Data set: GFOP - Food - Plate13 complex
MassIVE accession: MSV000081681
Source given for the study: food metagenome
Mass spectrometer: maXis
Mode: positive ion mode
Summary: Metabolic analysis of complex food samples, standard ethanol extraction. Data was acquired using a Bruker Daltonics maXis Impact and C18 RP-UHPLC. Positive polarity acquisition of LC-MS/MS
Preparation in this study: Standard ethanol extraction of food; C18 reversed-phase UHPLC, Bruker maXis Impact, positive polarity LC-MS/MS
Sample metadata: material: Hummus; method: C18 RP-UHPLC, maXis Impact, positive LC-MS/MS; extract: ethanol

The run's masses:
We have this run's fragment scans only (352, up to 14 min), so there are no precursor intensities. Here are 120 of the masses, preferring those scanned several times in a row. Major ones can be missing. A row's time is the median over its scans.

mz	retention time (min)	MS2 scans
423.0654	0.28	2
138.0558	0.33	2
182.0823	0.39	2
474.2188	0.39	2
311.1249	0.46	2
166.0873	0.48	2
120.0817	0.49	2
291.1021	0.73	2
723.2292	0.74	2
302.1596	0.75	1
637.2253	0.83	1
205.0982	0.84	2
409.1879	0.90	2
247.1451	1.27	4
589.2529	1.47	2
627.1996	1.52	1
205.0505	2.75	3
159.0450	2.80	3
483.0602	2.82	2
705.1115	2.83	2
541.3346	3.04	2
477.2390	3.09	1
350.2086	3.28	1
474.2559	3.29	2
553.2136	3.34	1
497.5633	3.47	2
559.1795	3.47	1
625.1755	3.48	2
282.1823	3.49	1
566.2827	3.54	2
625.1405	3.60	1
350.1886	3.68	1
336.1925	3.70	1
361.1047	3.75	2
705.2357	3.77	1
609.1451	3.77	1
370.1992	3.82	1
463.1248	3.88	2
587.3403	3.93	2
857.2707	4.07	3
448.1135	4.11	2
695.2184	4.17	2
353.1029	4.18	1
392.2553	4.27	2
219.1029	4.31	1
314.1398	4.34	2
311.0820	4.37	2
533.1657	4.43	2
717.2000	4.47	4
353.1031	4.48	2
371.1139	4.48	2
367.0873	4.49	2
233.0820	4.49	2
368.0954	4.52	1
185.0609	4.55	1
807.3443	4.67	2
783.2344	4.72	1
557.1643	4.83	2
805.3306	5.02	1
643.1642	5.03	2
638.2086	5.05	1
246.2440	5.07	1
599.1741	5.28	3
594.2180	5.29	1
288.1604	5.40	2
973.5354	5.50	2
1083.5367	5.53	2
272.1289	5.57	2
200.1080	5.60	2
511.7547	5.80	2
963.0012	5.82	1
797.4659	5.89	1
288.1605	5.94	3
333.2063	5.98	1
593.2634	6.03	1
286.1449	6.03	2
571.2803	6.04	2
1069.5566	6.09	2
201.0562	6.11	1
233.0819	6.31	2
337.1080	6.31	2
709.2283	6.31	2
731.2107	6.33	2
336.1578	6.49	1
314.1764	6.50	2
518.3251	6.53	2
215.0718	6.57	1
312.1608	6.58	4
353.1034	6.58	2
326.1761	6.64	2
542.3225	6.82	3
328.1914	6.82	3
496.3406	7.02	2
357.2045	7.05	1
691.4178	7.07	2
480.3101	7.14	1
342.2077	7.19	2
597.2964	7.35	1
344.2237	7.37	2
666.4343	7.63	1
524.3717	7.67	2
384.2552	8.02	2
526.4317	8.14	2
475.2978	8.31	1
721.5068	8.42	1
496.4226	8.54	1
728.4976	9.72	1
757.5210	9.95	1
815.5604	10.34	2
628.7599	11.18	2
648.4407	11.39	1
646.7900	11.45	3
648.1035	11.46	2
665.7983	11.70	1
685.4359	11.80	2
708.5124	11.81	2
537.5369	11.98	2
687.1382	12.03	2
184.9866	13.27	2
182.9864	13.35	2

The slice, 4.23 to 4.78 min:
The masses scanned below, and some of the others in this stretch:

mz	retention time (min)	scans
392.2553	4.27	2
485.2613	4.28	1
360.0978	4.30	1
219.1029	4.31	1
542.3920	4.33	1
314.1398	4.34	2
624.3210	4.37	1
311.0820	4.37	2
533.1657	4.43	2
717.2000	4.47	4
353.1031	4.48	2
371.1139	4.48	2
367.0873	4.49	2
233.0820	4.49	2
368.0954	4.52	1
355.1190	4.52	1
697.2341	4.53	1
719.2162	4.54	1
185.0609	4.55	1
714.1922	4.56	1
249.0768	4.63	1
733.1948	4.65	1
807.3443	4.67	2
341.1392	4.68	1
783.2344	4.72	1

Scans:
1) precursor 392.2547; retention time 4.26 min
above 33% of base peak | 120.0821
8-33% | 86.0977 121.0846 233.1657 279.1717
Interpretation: [M+H]+ of C21H33N3O4; a weak lead is Phe-Leu-Ile, CCC(C)C(NC(=O)C(CC(C)C)NC(=O)C(N)Cc1ccccc1)C(=O)O or something close to it. Likely class: Polypeptides.
Annotated peaks: 86.0977 = C5H12N+ | 120.0821 = C8H10N+ | 233.1657 = C14H21N2O+ | 279.1717 = C15H23N2O3+

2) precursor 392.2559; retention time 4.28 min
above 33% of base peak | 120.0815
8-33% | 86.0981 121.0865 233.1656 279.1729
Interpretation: [M+H]+ of C21H33N3O4; a weak lead is Phe-Leu-Ile, CCC(C)C(NC(=O)C(CC(C)C)NC(=O)C(N)Cc1ccccc1)C(=O)O or something close to it. Likely class: Polypeptides.
Annotated peaks: 120.0815 = C8H10N+ | 233.1656 = C14H21N2O+ | 279.1729 = C15H23N2O3+

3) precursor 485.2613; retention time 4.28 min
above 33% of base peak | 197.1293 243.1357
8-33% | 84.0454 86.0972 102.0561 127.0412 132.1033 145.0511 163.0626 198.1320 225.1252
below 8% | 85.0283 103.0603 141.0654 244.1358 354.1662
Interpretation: Best ion formula, uncertain: C22H37N4O8+.
Annotated peaks: 84.0454 = C4H6NO+ | 85.0283 = C4H5O2+ | 86.0972 = C5H12N+ | 102.0561 = C4H8NO2+ | 132.1033 = C6H14NO2+ | 163.0626 = C7H7N4O+ | 197.1293 = C10H17N2O2+ | 225.1252 = C11H17N2O3+ | 243.1357 = C11H19N2O4+ | 244.1358 = C15H18NO2+ | 354.1662 = C16H24N3O6+

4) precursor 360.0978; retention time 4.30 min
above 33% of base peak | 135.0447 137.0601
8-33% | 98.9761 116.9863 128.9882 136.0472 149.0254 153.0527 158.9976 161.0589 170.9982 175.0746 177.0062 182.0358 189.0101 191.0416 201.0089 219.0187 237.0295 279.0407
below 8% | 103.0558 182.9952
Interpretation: Small ions: 103.0558 C8H7+. Formula: undetermined. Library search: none.

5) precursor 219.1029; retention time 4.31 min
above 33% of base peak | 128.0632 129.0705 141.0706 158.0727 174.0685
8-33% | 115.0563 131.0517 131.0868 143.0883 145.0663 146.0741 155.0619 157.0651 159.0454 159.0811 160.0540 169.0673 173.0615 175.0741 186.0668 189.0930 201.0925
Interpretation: The ion is C13H15O3+.
Annotated peaks: 128.0632 = C10H8+• | 129.0705 = C10H9+ loss of C3H6O3 | 131.0868 = C10H11+ loss of C3H4O3 | 141.0706 = C11H9+ loss of C2H6O3 | 145.0663 = C10H9O+ loss of C3H6O2 | 146.0741 = C10H10O+• | 157.0651 = C11H9O+ loss of C2H6O2 | 158.0727 = C11H10O+• | 159.0454 = C10H7O2+ loss of C3H8O | 159.0811 = C11H11O+ loss of C2H4O2 | 173.0615 = C11H9O2+ loss of C2H6O | 174.0685 = C11H10O2+• | 189.0930 = C12H13O2+ loss of CH2O | 201.0925 = C13H13O2+ loss of H2O

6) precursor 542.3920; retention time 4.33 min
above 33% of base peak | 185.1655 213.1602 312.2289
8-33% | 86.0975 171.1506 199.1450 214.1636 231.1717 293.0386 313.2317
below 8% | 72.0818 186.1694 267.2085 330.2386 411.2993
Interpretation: Likely formula C27H51N5O6 ([M+H]+, ion C27H52N5O6+).
Annotated peaks: 72.0818 = C4H10N+ | 86.0975 = C5H12N+ | 171.1506 = C9H19N2O+ | 185.1655 = C10H21N2O+ | 199.1450 = C10H19N2O2+ | 213.1602 = C11H21N2O2+ | 231.1717 = C11H23N2O3+ | 267.2085 = C15H27N2O2+ | 312.2289 = C16H30N3O3+ | 411.2993 = C21H39N4O4+

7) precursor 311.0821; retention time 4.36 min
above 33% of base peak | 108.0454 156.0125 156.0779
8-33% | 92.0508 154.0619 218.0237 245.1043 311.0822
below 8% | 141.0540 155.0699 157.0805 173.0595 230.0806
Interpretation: Likely Sulfadimethoxine, COc1cc(NS(=O)(=O)c2ccc(N)cc2)nc(OC)n1 (C12H14N4O4S, [M+H]+). Likely class: Benzene and substituted derivatives.
Annotated peaks: 92.0508 = C6H6N+ (piece *c1ccc(N)cc1) | 108.0454 = C6H6NO+ | 154.0619 = C6H8N3O2+ (piece *Nc1cc(OC)nc(OC)n1) | 156.0125 = C6H6NO2S+ (piece *S(=O)(=O)c1ccc(N)cc1) | 156.0779 = C6H10N3O2+ (piece *Nc1cc(OC)nc(OC)n1) | 218.0237 = C6H8N3O4S+ (piece *S(=O)(=O)Nc1cc(OC)nc(OC)n1) | 245.1043 = C12H13N4O2+ loss of H2O2S | 311.0822 = C12H15N4O4S+ (precursor)
Candidates for C12H14N4O4S [M+H]+, with the chance of each: Sulfadimethoxine, COc1cc(NS(=O)(=O)c2ccc(N)cc2)nc(OC)n1: 0.79 | sulphamoprine, COc1cc(OC)nc(NS(=O)(=O)c2ccc(N)cc2)n1: 0.09 | Sulfadoxine, COc1ncnc(NS(=O)(=O)c2ccc(N)cc2)c1OC: 0.05 | other: 0.07

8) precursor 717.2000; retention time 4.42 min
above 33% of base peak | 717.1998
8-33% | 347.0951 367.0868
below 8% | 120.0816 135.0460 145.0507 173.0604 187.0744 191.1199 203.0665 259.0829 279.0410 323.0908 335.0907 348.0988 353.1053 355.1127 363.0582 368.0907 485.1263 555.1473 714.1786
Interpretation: Neutral losses: C6H10O5 to 555.1473. Small ions: 120.0816 C8H10N+. Formula: undetermined. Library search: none.

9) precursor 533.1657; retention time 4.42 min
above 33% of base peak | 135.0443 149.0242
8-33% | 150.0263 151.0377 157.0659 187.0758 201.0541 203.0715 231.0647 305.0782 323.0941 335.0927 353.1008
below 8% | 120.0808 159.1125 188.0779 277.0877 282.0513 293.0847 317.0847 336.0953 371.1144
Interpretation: [M+H]+ of C26H28O12; a weak lead is OCC1OC(OC2OC(c3ccc4c(c3)OCO4)C3COC(c4ccc5c(c4)OCO5)C23)C(O)C(O)C1O or something close to it.
Annotated peaks: 135.0443 = C8H7O2+ | 149.0242 = C8H5O3+ | 157.0659 = C11H9O+ | 187.0758 = C12H11O2+ | 203.0715 = C12H11O3+ | 277.0877 = C18H13O3+ | 323.0941 = C19H15O5+ | 335.0927 = C20H15O5+ | 371.1144 = C20H19O7+
Candidates for C26H28O12 [M+H]+, with the chance of each: OCC1OC(OC2OC(c3ccc4c(c3)OCO4)C3COC(c4ccc5c(c4)OCO5)C23)C(O)C(O)C1O: 0.24 | Sesaminol glucoside, OCC1OC(Oc2cc3c(cc2C2OCC4C(c5ccc6c(c5)OCO6)OCC24)OCO3)C(O)C(O)C1O: 0.05 | other: 0.71

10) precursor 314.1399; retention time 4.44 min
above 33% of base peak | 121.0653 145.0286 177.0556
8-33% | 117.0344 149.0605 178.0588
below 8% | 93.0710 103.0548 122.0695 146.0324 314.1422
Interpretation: Level 2: feruloyltyramine | C18H19NO4 | [M+H]+ | COc1cc(C=CC(=O)NCCc2ccc(O)cc2)ccc1O. Compound class: Phenols.
Annotated peaks: 93.0710 = C7H9+ | 103.0548 = C8H7+ | 117.0344 = C8H5O+ | 121.0653 = C8H9O+ (piece *CCc1ccc(O)cc1) | 145.0286 = C9H5O2+ | 149.0605 = C9H9O2+ (piece *C=Cc1ccc(O)c(OC)c1) | 177.0556 = C10H9O3+ feruloyl acylium | 314.1422 = C18H20NO4+ (precursor)

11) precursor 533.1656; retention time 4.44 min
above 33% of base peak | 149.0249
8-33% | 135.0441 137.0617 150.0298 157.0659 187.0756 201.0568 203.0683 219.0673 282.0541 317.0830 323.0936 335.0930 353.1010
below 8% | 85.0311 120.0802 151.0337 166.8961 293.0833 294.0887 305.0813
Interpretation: [M+H]+ of C26H28O12; a weak lead is OCC1OC(OC2OC(c3ccc4c(c3)OCO4)C3COC(c4ccc5c(c4)OCO5)C23)C(O)C(O)C1O or something close to it.
Annotated peaks: 135.0441 = C8H7O2+ | 149.0249 = C8H5O3+ | 157.0659 = C11H9O+ | 187.0756 = C12H11O2+ | 201.0568 = C12H9O3+ | 219.0673 = C12H11O4+ | 282.0541 = C16H10O5+• | 293.0833 = C18H13O4+ | 305.0813 = C19H13O4+ | 323.0936 = C19H15O5+ | 335.0930 = C20H15O5+
Candidates for C26H28O12 [M+H]+, with the chance of each: OCC1OC(OC2OC(c3ccc4c(c3)OCO4)C3COC(c4ccc5c(c4)OCO5)C23)C(O)C(O)C1O: 0.24 | Sesaminol glucoside, OCC1OC(Oc2cc3c(cc2C2OCC4C(c5ccc6c(c5)OCO6)OCC24)OCO3)C(O)C(O)C1O: 0.05 | other: 0.71

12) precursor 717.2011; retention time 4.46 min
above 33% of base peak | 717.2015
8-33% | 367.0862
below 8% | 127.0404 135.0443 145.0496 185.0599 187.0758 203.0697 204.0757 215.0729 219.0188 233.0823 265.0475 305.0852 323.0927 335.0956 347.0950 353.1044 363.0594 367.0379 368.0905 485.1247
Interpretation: [M+Na]+ of C32H38O17; a weak lead is Sesaminol glucosyl-(1->2)-glucoside, OCC1OC(OC2C(Oc3cc4c(cc3C3OCC5C(c6ccc7c(c6)OCO7)OCC35)OCO4)OC(CO)C(O)C2O)C(O)C(O)C1O or something close to it. A better scan would help confirm this.
Annotated peaks: 127.0404 = C6H7O3+ | 135.0443 = C8H7O2+ | 145.0496 = C6H9O4+ | 185.0599 = C12H9O2+ | 187.0758 = C12H11O2+ | 203.0697 = C10H12NaO3+ | 215.0729 = C13H11O3+ | 233.0823 = C13H13O4+ | 265.0475 = C14H10NaO4+ | 305.0852 = C10H18NaO9+ | 335.0956 = C11H20NaO10+ | 353.1044 = C20H17O6+ | 363.0594 = C13H15O12+ | 367.0862 = C11H20NaO12+ | 717.2015 = C32H38NaO17+ (precursor)
Candidates for C32H38O17 [M+Na]+, with the chance of each: Sesaminol glucosyl-(1->2)-glucoside, OCC1OC(OC2C(Oc3cc4c(cc3C3OCC5C(c6ccc7c(c6)OCO7)OCC35)OCO4)OC(CO)C(O)C2O)C(O)C(O)C1O: 0.17 | Neocuscutoside C, OCC1OC(OCC2OC(Oc3cc4c(cc3C3OCC5C(c6ccc7c(c6)OCO7)OCC35)OCO4)C(O)C(O)C2O)C(O)C(O)C1O: 0.04 | OCC1OC(OC2C(CO)OC(Oc3cc4c(cc3C3OCC5C(c6ccc7c(c6)OCO7)OCC35)OCO4)C(O)C2O)C(O)C(O)C1O: 0.04 | OCC1OC(OC2C(O)C(CO)OC(Oc3cc4c(cc3C3OCC5C(c6ccc7c(c6)OCO7)OCC35)OCO4)C2O)C(O)C(O)C1O: 0.03 | other: 0.72

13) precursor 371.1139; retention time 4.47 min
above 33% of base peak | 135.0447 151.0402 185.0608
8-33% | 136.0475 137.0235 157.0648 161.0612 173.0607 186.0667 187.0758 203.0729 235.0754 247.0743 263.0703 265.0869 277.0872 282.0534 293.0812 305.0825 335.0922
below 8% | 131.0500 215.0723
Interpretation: [M+H]+ of C20H18O7; a weak lead is Oc1c(C2OCC3C(c4ccc5c(c4)OCO5)OCC23)ccc2c1OCO2 or something close to it. Likely class: Furanoid lignans.
Annotated peaks: 131.0500 = C9H7O+ | 135.0447 = C8H7O2+ | 137.0235 = C7H5O3+ | 151.0402 = C8H7O3+ | 157.0648 = C11H9O+ | 161.0612 = C10H9O2+ | 173.0607 = C11H9O2+ | 185.0608 = C12H9O2+ | 187.0758 = C12H11O2+ | 215.0723 = C13H11O3+ | 235.0754 = C16H11O2+ | 263.0703 = C17H11O3+ | 265.0869 = C17H13O3+ | 277.0872 = C18H13O3+ loss of C2H6O4 | 293.0812 = C18H13O4+ loss of C2H6O3 | 305.0825 = C19H13O4+ | 335.0922 = C20H15O5+ loss of 2 H2O

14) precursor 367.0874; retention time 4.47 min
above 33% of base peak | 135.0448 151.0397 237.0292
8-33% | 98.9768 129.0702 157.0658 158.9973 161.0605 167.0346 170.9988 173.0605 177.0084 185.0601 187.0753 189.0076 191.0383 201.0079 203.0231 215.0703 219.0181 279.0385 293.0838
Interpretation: Probably not a sample metabolite as such: calcium adduct ion, CaC7H23N2O12+.

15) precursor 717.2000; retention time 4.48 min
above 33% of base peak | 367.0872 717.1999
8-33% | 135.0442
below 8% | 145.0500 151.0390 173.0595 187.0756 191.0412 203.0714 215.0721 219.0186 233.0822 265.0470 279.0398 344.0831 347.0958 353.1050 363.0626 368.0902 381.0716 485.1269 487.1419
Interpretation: [M+Na]+ of C32H38O17; a weak lead is Sesaminol glucosyl-(1->2)-glucoside, OCC1OC(OC2C(Oc3cc4c(cc3C3OCC5C(c6ccc7c(c6)OCO7)OCC35)OCO4)OC(CO)C(O)C2O)C(O)C(O)C1O or something close to it. A better scan would help confirm this.
Annotated peaks: 135.0442 = C8H7O2+ | 145.0500 = C6H9O4+ | 151.0390 = C8H7O3+ | 187.0756 = C12H11O2+ | 203.0714 = C12H11O3+ | 215.0721 = C13H11O3+ | 233.0822 = C13H13O4+ | 347.0958 = C12H20NaO10+ | 353.1050 = C20H17O6+ | 485.1269 = C19H26NaO13+ | 487.1419 = C26H24NaO8+ | 717.1999 = C32H38NaO17+ (precursor)
Candidates for C32H38O17 [M+Na]+, with the chance of each: Sesaminol glucosyl-(1->2)-glucoside, OCC1OC(OC2C(Oc3cc4c(cc3C3OCC5C(c6ccc7c(c6)OCO7)OCC35)OCO4)OC(CO)C(O)C2O)C(O)C(O)C1O: 0.17 | Neocuscutoside C, OCC1OC(OCC2OC(Oc3cc4c(cc3C3OCC5C(c6ccc7c(c6)OCO7)OCC35)OCO4)C(O)C(O)C2O)C(O)C(O)C1O: 0.04 | OCC1OC(OC2C(CO)OC(Oc3cc4c(cc3C3OCC5C(c6ccc7c(c6)OCO7)OCC35)OCO4)C(O)C2O)C(O)C(O)C1O: 0.04 | OCC1OC(OC2C(O)C(CO)OC(Oc3cc4c(cc3C3OCC5C(c6ccc7c(c6)OCO7)OCC35)OCO4)C2O)C(O)C(O)C1O: 0.03 | other: 0.72

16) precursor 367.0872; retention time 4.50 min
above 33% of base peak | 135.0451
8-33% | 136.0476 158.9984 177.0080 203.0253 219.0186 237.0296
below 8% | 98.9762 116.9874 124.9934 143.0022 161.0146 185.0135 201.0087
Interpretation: Probably not a sample metabolite as such: calcium adduct ion, CaC7H23N2O12+.

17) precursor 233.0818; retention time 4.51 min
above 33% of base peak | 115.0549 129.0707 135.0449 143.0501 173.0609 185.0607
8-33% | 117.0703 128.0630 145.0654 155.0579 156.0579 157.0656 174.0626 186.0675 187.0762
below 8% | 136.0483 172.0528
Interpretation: The ion is C13H13O4+. Likely class: Benzodioxoles.
Annotated peaks: 115.0549 = C9H7+ | 117.0703 = C9H9+ | 128.0630 = C10H8+• | 129.0707 = C10H9+ | 135.0449 = C8H7O2+ loss of C5H6O2 | 143.0501 = C10H7O+ loss of C3H6O3 | 145.0654 = C10H9O+ loss of C3H4O3 | 156.0579 = C11H8O+• | 157.0656 = C11H9O+ loss of C2H4O3 | 173.0609 = C11H9O2+ loss of C2H4O2 | 185.0607 = C12H9O2+ loss of CH4O2 | 187.0762 = C12H11O2+ loss of CH2O2

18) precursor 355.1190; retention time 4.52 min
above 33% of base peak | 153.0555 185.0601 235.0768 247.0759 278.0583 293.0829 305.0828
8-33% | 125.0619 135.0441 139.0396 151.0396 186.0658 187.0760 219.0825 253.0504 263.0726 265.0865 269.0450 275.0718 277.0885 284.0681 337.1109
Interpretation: The ion is C20H19O6+.
Annotated peaks: 135.0441 = C8H7O2+ | 139.0396 = C7H7O3+ | 151.0396 = C8H7O3+ | 153.0555 = C8H9O3+ | 185.0601 = C12H9O2+ | 187.0760 = C12H11O2+ | 219.0825 = C16H11O+ | 235.0768 = C16H11O2+ | 247.0759 = C17H11O2+ | 253.0504 = C15H9O4+ | 263.0726 = C17H11O3+ loss of C3H8O3 | 265.0865 = C17H13O3+ loss of C3H6O3 | 269.0450 = C15H9O5+ loss of C5H10O | 275.0718 = C18H11O3+ | 277.0885 = C18H13O3+ loss of C2H6O3 | 278.0583 = C17H10O4+• | 284.0681 = C16H12O5+• | 293.0829 = C18H13O4+ loss of C2H6O2 | 305.0828 = C19H13O4+ | 337.1109 = C20H17O5+ loss of H2O

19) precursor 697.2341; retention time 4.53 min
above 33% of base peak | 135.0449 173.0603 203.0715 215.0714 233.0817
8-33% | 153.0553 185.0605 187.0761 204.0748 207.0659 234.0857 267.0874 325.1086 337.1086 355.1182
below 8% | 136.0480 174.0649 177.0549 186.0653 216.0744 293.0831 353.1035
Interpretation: The ion is C32H41O17+.
Annotated peaks: 135.0449 = C8H7O2+ | 153.0553 = C8H9O3+ | 173.0603 = C11H9O2+ | 177.0549 = C10H9O3+ | 185.0605 = C12H9O2+ | 187.0761 = C12H11O2+ | 203.0715 = C12H11O3+ | 207.0659 = C11H11O4+ | 215.0714 = C13H11O3+ | 233.0817 = C13H13O4+ | 267.0874 = C13H15O6+ | 293.0831 = C18H13O4+ | 325.1086 = C19H17O5+ | 337.1086 = C20H17O5+ | 353.1035 = C20H17O6+ | 355.1182 = C20H19O6+

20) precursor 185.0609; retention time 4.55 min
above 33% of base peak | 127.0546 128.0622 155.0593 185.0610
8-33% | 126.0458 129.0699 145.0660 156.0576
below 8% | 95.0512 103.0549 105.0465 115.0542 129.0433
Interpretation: The ion is C12H9O2+. Possibly formed in the source.
Annotated peaks: 103.0549 = C8H7+ loss of C4H2O2 | 115.0542 = C9H7+ loss of C3H2O2 | 127.0546 = C10H7+ loss of C2H2O2 | 128.0622 = C10H8+• | 129.0699 = C10H9+ loss of C2O2 | 156.0576 = C11H8O+• | 185.0610 = C12H9O2+ (precursor)

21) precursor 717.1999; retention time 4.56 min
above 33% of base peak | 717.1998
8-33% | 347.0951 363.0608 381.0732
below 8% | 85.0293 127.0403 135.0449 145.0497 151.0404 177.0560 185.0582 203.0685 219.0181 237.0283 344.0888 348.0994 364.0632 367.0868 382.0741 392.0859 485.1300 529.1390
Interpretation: [M+Na]+ of C32H38O17; a weak lead is Sesaminol glucosyl-(1->2)-glucoside, OCC1OC(OC2C(Oc3cc4c(cc3C3OCC5C(c6ccc7c(c6)OCO7)OCC35)OCO4)OC(CO)C(O)C2O)C(O)C(O)C1O or something close to it. Likely class: Lignan glycosides.
Annotated peaks: 85.0293 = C4H5O2+ | 127.0403 = C6H7O3+ | 135.0449 = C8H7O2+ | 145.0497 = C6H9O4+ | 151.0404 = C8H7O3+ | 177.0560 = C10H9O3+ | 185.0582 = C10H10NaO2+ | 203.0685 = C10H12NaO3+ | 344.0888 = C16H17NaO7+• | 367.0868 = C11H20NaO12+ | 717.1998 = C32H38NaO17+ (precursor)
Candidates for C32H38O17 [M+Na]+, with the chance of each: Sesaminol glucosyl-(1->2)-glucoside, OCC1OC(OC2C(Oc3cc4c(cc3C3OCC5C(c6ccc7c(c6)OCO7)OCC35)OCO4)OC(CO)C(O)C2O)C(O)C(O)C1O: 0.20 | Neocuscutoside C, OCC1OC(OCC2OC(Oc3cc4c(cc3C3OCC5C(c6ccc7c(c6)OCO7)OCC35)OCO4)C(O)C(O)C2O)C(O)C(O)C1O: 0.05 | OCC1OC(OC2C(CO)OC(Oc3cc4c(cc3C3OCC5C(c6ccc7c(c6)OCO7)OCC35)OCO4)C(O)C2O)C(O)C(O)C1O: 0.04 | OCC1OC(OC2C(O)C(CO)OC(Oc3cc4c(cc3C3OCC5C(c6ccc7c(c6)OCO7)OCC35)OCO4)C2O)C(O)C(O)C1O: 0.04 | other: 0.67

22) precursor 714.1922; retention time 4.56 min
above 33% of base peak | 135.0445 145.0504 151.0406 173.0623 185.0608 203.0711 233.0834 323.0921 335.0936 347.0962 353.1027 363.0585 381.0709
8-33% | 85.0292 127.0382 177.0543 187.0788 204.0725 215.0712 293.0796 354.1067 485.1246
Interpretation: Small ions: 85.0292 C4H5O2+. Formula: undetermined. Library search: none.

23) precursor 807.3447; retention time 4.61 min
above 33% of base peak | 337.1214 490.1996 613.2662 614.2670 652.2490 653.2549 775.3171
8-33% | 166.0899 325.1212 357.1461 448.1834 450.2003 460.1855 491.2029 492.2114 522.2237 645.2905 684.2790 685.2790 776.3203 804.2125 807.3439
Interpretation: [M+H]+ of C41H50N4O13; a weak lead is C=CC1=C(C)C(Cc2[nH]c(C3c4[nH]c(Cc5[nH]c(C=O)c(C)c5CCOC5OC(CO)C(O)C(O)C5O)c(C)c4C(=O)C3C(=O)OC)c(CCC(=O)O)c2C)NC1=O or something close to it. Likely class: Tetrapyrroles and derivatives.
Annotated peaks: 325.1212 = C18H17N2O4+ | 357.1461 = C19H21N2O5+ | 448.1834 = C19H30NO11+ | 450.2003 = C19H32NO11+ | 460.1855 = C20H30NO11+ | 490.1996 = C27H28N3O6+ | 492.2114 = C21H34NO12+ | 645.2905 = C34H45O12+ | 684.2790 = C34H42N3O12+ | 807.3439 = C41H51N4O13+ (precursor)

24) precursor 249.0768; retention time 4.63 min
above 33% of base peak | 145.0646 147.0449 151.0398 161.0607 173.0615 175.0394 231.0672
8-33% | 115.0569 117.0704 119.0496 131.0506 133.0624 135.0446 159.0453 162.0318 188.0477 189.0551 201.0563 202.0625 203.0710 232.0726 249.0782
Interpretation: Neutral losses: H2O to 231.0672, CH2O2 to 203.0710, C2H4O2 to 189.0551. Small ions: 117.0704 C9H9+. Formula: undetermined. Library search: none.

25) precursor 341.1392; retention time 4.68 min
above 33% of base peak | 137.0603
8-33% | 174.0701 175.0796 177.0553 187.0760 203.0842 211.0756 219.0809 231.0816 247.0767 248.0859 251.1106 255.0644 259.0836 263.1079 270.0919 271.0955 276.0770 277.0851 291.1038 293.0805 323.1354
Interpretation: The ion is C20H21O5+.
Annotated peaks: 137.0603 = C8H9O2+ | 177.0553 = C10H9O3+ | 187.0760 = C12H11O2+ | 211.0756 = C14H11O2+ | 219.0809 = C16H11O+ | 231.0816 = C17H11O+ | 247.0767 = C17H11O2+ | 248.0859 = C17H12O2+• | 263.1079 = C18H15O2+ loss of C2H6O3 | 270.0919 = C16H14O4+• | 291.1038 = C19H15O3+

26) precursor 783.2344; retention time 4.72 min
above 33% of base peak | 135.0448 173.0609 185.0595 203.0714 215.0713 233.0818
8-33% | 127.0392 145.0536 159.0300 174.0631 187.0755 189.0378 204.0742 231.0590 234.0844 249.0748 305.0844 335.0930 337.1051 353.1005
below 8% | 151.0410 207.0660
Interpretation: Best ion formula, uncertain: C35H43O20+.
Annotated peaks: 127.0392 = C6H7O3+ | 135.0448 = C8H7O2+ | 159.0300 = C6H7O5+ | 173.0609 = C11H9O2+ | 187.0755 = C12H11O2+ | 203.0714 = C12H11O3+ | 207.0660 = C11H11O4+ | 215.0713 = C13H11O3+ | 233.0818 = C13H13O4+ | 305.0844 = C19H13O4+ | 335.0930 = C20H15O5+

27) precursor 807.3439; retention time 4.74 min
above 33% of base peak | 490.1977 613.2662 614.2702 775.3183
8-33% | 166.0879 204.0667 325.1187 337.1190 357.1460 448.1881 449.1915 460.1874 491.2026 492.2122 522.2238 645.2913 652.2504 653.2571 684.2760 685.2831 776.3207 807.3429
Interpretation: Likely formula C41H50N4O13 ([M+H]+, ion C41H51N4O13+). Likely class: Tetrapyrroles and derivatives.
Annotated peaks: 166.0879 = C9H12NO2+ | 204.0667 = C11H10NO3+ | 325.1187 = C18H17N2O4+ | 337.1190 = C19H17N2O4+ | 357.1460 = C19H21N2O5+ | 448.1881 = C25H26N3O5+ | 492.2122 = C21H34NO12+ | 645.2913 = C34H45O12+ | 652.2504 = C33H38N3O11+ | 684.2760 = C38H40N2O10+• | 685.2831 = C38H41N2O10+ | 807.3429 = C41H51N4O13+ (precursor)
Candidates for C41H50N4O13 [M+H]+, with the chance of each: C=CC1=C(C)C(Cc2[nH]c(C3c4[nH]c(Cc5[nH]c(C=O)c(C)c5CCOC5OC(CO)C(O)C(O)C5O)c(C)c4C(=O)C3C(=O)OC)c(CCC(=O)O)c2C)NC1=O: 0.50 | other: 0.50

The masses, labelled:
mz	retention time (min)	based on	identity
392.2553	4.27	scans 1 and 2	tentatively Phe-Leu-Ile or an isomer, C21H33N3O4 [M+H]+
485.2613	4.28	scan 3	tentatively C22H37N4O8+
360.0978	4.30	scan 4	unlabelled
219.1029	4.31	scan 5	C13H15O3+
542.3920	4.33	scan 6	probably C27H51N5O6 [M+H]+
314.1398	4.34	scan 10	putatively feruloyltyramine, C18H19NO4 [M+H]+
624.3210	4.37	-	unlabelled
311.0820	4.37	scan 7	likely Sulfadimethoxine, C12H14N4O4S [M+H]+, often an added standard
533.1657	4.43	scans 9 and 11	tentatively OCC1OC(OC2OC(c3ccc4c(c3)OCO4)C3COC(c4ccc5c(c4)OCO5)C23)C(O)C(O)C1O or an isomer, C26H28O12 [M+H]+
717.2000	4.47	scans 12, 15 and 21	tentatively Sesaminol glucosyl-(1->2)-glucoside or an isomer, C32H38O17 [M+Na]+
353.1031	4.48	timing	probably [M+H-H2O]+ of the molecule that gives 371.1139 (C20H18O7)
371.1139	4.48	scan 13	tentatively Oc1c(C2OCC3C(c4ccc5c(c4)OCO5)OCC23)ccc2c1OCO2 or an isomer, C20H18O7 [M+H]+
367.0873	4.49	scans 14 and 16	probably a calcium adduct ion
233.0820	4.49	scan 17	C13H13O4+
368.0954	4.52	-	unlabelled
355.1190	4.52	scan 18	C20H19O6+
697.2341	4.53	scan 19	C32H41O17+
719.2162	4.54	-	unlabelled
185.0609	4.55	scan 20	C12H9O2+
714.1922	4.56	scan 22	unlabelled
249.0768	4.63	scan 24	unlabelled
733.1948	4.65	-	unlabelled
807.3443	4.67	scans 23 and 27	tentatively C=CC1=C(C)C(Cc2[nH]c(C3c4[nH]c(Cc5[nH]c(C=O)c(C)c5CCOC5OC(CO)C(O)C(O)C5O)c(C)c4C(=O)C3C(=O)OC)c(CCC(=O)O)c2C)NC1=O or an isomer, C41H50N4O13 [M+H]+
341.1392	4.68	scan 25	C20H21O5+
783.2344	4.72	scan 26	tentatively C35H43O20+

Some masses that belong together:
- At 4.48 min, 2 masses probably come from one molecule, tentatively Oc1c(C2OCC3C(c4ccc5c(c4)OCO5)OCC23)ccc2c1OCO2 or an isomer (C20H18O7): 371.1139 [M+H]+ and 353.1031 [M+H-H2O]+.